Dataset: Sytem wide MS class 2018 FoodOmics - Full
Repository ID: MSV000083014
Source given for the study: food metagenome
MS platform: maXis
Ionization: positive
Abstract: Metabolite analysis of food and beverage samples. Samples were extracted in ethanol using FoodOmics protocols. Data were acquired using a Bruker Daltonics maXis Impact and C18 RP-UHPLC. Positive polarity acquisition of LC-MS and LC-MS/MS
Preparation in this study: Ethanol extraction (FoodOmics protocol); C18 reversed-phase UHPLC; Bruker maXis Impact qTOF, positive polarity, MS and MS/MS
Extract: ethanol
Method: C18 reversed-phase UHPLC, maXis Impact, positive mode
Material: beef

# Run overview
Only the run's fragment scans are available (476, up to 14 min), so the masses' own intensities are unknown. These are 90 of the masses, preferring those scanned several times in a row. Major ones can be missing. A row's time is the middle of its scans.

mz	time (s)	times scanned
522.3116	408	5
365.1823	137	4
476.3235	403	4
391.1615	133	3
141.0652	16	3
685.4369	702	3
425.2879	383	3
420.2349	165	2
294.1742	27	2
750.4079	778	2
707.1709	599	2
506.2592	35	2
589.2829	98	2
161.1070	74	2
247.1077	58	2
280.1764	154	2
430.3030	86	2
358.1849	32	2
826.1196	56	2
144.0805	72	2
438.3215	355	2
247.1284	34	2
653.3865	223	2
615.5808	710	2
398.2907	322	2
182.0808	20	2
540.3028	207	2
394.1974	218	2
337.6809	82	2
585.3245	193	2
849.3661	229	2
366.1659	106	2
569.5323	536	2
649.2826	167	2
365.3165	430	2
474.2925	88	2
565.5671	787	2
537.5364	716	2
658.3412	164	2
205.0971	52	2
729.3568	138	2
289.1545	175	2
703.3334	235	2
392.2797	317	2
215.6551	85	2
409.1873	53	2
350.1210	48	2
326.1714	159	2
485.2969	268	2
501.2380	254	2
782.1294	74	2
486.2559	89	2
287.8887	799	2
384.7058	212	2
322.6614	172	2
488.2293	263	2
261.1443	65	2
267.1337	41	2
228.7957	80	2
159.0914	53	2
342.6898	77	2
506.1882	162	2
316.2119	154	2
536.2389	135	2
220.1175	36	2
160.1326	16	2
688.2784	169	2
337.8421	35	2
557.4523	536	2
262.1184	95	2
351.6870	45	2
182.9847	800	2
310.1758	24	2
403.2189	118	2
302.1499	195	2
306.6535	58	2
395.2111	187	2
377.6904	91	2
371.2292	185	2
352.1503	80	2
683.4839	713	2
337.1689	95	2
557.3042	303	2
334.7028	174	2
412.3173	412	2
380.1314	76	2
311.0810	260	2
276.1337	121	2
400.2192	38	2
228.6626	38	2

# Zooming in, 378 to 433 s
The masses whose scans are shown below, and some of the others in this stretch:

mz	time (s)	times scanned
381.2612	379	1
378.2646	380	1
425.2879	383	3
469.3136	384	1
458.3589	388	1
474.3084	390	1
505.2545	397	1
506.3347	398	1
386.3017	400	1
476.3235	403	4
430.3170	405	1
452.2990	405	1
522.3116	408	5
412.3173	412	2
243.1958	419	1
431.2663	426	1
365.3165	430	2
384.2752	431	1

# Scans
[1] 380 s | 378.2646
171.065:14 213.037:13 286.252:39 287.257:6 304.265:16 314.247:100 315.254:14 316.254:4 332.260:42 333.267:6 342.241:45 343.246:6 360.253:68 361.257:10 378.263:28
Ion formula C22H36NO4+; adduct and structure open. (p = 0.98).
Peak formulas, by exact mass:
- 171.065 C8H11O4+
- 286.252 C20H32N+ (C2H4O4 lost)
- 304.265 C20H34NO+ (C2H2O3 lost)
- 314.247 C21H32NO+ (CH2O2 + H2O lost)
- 332.260 C21H34NO2+ (CH2O2 lost)
- 342.241 C22H32NO2+ (2 H2O lost)
- 360.253 C22H34NO3+ (H2O lost)
- 378.263 precursor

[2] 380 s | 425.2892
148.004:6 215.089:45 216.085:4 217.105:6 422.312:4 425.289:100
Ion C22H42NaO6+, likely [M+Na]+ of C22H42O6; structure open. A better scan would help confirm this. (p = 0.70).
Peak formulas, by exact mass:
- 215.089 C8H16NaO5+
- 425.289 precursor

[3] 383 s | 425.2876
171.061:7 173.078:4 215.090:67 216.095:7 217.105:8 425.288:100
Ion C22H42NaO6+, likely [M+Na]+ of C22H42O6; structure open. (p = 0.76).
Peak formulas, by exact mass:
- 173.078 C6H14NaO4+
- 217.105 C8H18NaO5+
- 425.288 precursor

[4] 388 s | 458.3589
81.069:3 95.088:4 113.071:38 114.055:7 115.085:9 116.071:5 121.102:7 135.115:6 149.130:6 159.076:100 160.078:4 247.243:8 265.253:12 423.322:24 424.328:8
Ion formula C24H48N3O5+; adduct and structure open. (p = 0.99). Class: Carboxylic acids and derivatives.
Peak formulas, by exact mass:
- 113.071 C5H9N2O+
- 114.055 C5H8NO2+
- 116.071 C5H10NO2+
- 121.102 C9H13+
- 159.076 C6H11N2O3+
- 247.243 C18H31+
- 265.253 C18H33O+ (C6H15N3O4 lost)
- 423.322 C24H43N2O4+ (H2O + NH3 lost)

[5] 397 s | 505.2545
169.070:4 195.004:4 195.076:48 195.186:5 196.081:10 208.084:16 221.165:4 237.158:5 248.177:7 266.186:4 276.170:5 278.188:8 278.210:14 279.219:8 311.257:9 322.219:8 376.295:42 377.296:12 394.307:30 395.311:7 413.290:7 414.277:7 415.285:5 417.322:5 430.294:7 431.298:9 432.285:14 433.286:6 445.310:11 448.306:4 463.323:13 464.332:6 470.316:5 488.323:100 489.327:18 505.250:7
Tentative composition C22H43NaO9P+. A better scan would help confirm this. Some main peaks are unassigned, so the spectrum may be mixed.

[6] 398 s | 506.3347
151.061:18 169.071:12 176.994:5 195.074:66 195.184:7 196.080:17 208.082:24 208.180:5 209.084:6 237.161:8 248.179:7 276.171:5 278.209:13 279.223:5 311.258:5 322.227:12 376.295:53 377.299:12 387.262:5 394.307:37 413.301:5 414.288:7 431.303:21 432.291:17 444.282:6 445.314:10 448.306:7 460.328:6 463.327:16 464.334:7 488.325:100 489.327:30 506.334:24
Mass differences fit H2O to 488.325, HNCO to 463.327, C2H5NO2 to 431.303. Formula candidates: C29H45N3NaO3+ 0.20.

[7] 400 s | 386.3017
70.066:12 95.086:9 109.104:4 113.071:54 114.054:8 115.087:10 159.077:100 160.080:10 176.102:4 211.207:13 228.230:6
[M+H]+, C20H39N3O4, CCCCCCCCCCCCCC(=O)NC(CCCNC(N)=O)C(=O)O, Citrulline-C14:0 [level 2] Chain, branch and double-bond positions are not determined.
Peak formulas, by exact mass:
- 95.086 C7H11+
- 113.071 C5H9N2O+
- 114.054 C5H8NO2+
- 115.087 C5H11N2O+
- 159.077 C6H11N2O3+
- 176.102 C6H14N3O3+
- 211.207 C14H27O+ (C6H13N3O3 lost)

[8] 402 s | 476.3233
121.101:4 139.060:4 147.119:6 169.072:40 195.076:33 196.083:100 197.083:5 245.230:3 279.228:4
No annotation.

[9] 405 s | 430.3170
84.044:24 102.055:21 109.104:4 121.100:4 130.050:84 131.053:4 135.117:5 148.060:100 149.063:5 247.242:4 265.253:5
Tentatively 2-(12-hydroxyoctadecanoylamino)pentanedioic acid, CCCCCCC(O)CCCCCCCCCCC(=O)NC(CCC(=O)O)C(=O)O or a related isomer (C23H43NO6, [M+H]+). (p = 0.53). Class: Carboxylic acids and derivatives.
Chance of each structure for C23H43NO6 [M+H]+:
- 0.33 2-(12-hydroxyoctadecanoylamino)pentanedioic acid, CCCCCCC(O)CCCCCCCCCCC(=O)NC(CCC(=O)O)C(=O)O
- 0.06 3-hydroxyoctadecanoyl glutamic acid, CCCCCCCCCCCCCCCC(O)CC(=O)NC(CCC(=O)O)C(=O)O (in silico)
- 0.61 none of these
Peak formulas, by exact mass:
- 84.044 C4H6NO+
- 102.055 C4H8NO2+
- 121.100 C9H13+
- 130.050 C5H8NO3+
- 135.117 C10H15+
- 148.060 C5H10NO4+
- 247.242 C18H31+ (C5H13NO6 lost)
- 265.253 C18H33O+ (C5H11NO5 lost)

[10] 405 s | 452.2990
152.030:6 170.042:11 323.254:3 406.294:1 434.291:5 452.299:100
Comes out with scan 9, and the two masses fit one molecule, C23H43NO6, as [M+H]+ there and [M+Na]+ here. The ion is then C23H43NNaO6+.
Peak formulas, by exact mass:
- 170.042 C5H9NNaO4+
- 323.254 C18H36NaO3+ (C5H7NO3 lost)
- 406.294 C22H41NNaO4+ (CH2O2 lost)
- 452.299 precursor

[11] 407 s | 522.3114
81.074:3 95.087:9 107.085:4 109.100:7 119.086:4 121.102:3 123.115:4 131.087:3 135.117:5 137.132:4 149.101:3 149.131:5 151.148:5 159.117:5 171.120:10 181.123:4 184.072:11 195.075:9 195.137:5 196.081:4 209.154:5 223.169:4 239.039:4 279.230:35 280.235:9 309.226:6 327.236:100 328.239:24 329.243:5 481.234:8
Fragments with one fitting formula: 159.117 C12H15+, 151.148 C11H19+, 135.117 C10H15+.

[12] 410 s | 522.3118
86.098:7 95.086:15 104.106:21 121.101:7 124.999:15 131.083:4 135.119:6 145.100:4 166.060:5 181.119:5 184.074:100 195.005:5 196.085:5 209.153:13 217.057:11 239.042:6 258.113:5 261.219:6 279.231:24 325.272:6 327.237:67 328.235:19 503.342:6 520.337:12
Fragments with one fitting formula: 121.101 C9H13+, 104.106 C5H14NO+, 95.086 C7H11+.

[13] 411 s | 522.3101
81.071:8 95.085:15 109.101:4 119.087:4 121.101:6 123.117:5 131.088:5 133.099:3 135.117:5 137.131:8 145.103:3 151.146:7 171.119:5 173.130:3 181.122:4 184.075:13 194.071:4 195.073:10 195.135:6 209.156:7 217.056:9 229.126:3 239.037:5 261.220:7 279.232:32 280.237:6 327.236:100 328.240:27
Fragments with one fitting formula: 123.117 C9H15+, 121.101 C9H13+, 95.085 C7H11+.

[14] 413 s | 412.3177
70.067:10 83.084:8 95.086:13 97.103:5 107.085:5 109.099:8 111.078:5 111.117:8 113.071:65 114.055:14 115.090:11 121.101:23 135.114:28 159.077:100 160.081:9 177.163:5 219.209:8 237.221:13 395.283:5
A weak lead: FA 16:1 amide of citrulline, C22H41N3O4, [M+H]+. (p = 0.67).
Peak formulas, by exact mass:
- 83.084 C6H11+
- 95.086 C7H11+
- 107.085 C8H11+
- 111.117 C8H15+
- 113.071 C5H9N2O+
- 114.055 C5H8NO2+
- 121.101 C9H13+
- 159.077 C6H11N2O3+
- 177.163 C13H21+
- 219.209 C16H27+ (C6H15N3O4 lost)
- 237.221 C16H29O+ (C6H13N3O3 lost)

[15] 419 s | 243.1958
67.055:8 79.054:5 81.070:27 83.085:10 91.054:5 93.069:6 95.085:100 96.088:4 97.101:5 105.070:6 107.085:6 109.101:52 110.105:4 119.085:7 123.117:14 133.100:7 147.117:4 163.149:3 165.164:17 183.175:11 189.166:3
Ion formula C14H27O3+; adduct and structure open. (p = 1.00).
Chance of each structure for C14H26O3 [M+H]+:
- 0.15 [(Z)-12-hydroxydodec-9-enyl] acetate, CC(=O)OCCCCCCCCC=CCCO
- 0.85 none of these
Peak formulas, by exact mass:
- 67.055 C5H7+ (C9H20O3 lost)
- 79.054 C6H7+
- 81.070 C6H9+ (C8H18O3 lost)
- 83.085 C6H11+ (C8H16O3 lost)
- 91.054 C7H7+
- 93.069 C7H9+
- 95.085 C7H11+ (C7H16O3 lost)
- 97.101 C7H13+ (C7H14O3 lost)
- 105.070 C8H9+
- 107.085 C8H11+
- 109.101 C8H13+ (C6H14O3 lost)
- 119.085 C9H11+
- 123.117 C9H15+ (C5H12O3 lost)
- 165.164 C12H21+ (C2H6O3 lost)
- 183.175 C12H23O+ (C2H4O2 lost)

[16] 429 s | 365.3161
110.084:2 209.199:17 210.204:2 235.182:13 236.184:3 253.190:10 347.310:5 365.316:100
Ion formula C22H41N2O2+; adduct and structure open. A better scan would help confirm this.

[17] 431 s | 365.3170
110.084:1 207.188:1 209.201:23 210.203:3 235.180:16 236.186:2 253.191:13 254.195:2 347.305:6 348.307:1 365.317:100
Ion formula C22H41N2O2+; adduct and structure open. (p = 0.97).
Peak formulas, by exact mass:
- 209.201 C13H25N2+ (C9H16O2 lost)
- 235.180 C14H23N2O+ (C8H18O lost)
- 253.191 C14H25N2O2+ (C8H16 lost)
- 347.305 C22H39N2O+ (H2O lost)
- 365.317 precursor

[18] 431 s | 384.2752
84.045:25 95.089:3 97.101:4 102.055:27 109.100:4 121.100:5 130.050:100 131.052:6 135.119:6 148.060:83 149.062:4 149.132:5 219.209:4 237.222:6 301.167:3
A weak lead: FA 16:1 amide of glutamic acid, C21H37NO5, [M+H]+. (p = 0.62).
Peak formulas, by exact mass:
- 84.045 C4H6NO+
- 97.101 C7H13+
- 102.055 C4H8NO2+
- 130.050 C5H8NO3+
- 148.060 C5H10NO4+
- 149.132 C11H17+
- 237.222 C16H29O+ (C5H9NO4 lost)

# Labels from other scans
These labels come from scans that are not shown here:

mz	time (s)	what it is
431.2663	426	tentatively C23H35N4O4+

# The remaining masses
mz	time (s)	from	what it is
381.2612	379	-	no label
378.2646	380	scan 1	C22H36NO4+
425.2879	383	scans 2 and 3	probably C22H42O6 [M+Na]+
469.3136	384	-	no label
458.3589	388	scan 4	C24H48N3O5+
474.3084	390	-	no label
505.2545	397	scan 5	tentatively C22H43NaO9P+ (the spectrum may be mixed)
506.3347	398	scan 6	no label
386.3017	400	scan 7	putatively Citrulline-C14:0 or an isomer, C20H39N3O4 [M+H]+
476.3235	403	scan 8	no label
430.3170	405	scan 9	tentatively 2-(12-hydroxyoctadecanoylamino)pentanedioic acid or an isomer, C23H43NO6 [M+H]+
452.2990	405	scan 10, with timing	probably [M+Na]+ of the molecule that gives 430.3170 (C23H43NO6)
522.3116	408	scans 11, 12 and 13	no label
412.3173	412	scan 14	tentatively FA 16:1 amide of citrulline, C22H41N3O4 [M+H]+
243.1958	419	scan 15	C14H27O3+
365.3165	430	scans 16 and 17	probably C22H41N2O2+
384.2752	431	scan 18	tentatively FA 16:1 amide of glutamic acid, C21H37NO5 [M+H]+

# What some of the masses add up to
- At 405 s, 2 masses probably come from one molecule, tentatively 2-(12-hydroxyoctadecanoylamino)pentanedioic acid or an isomer (C23H43NO6): 430.3170 [M+H]+ and 452.2990 [M+Na]+.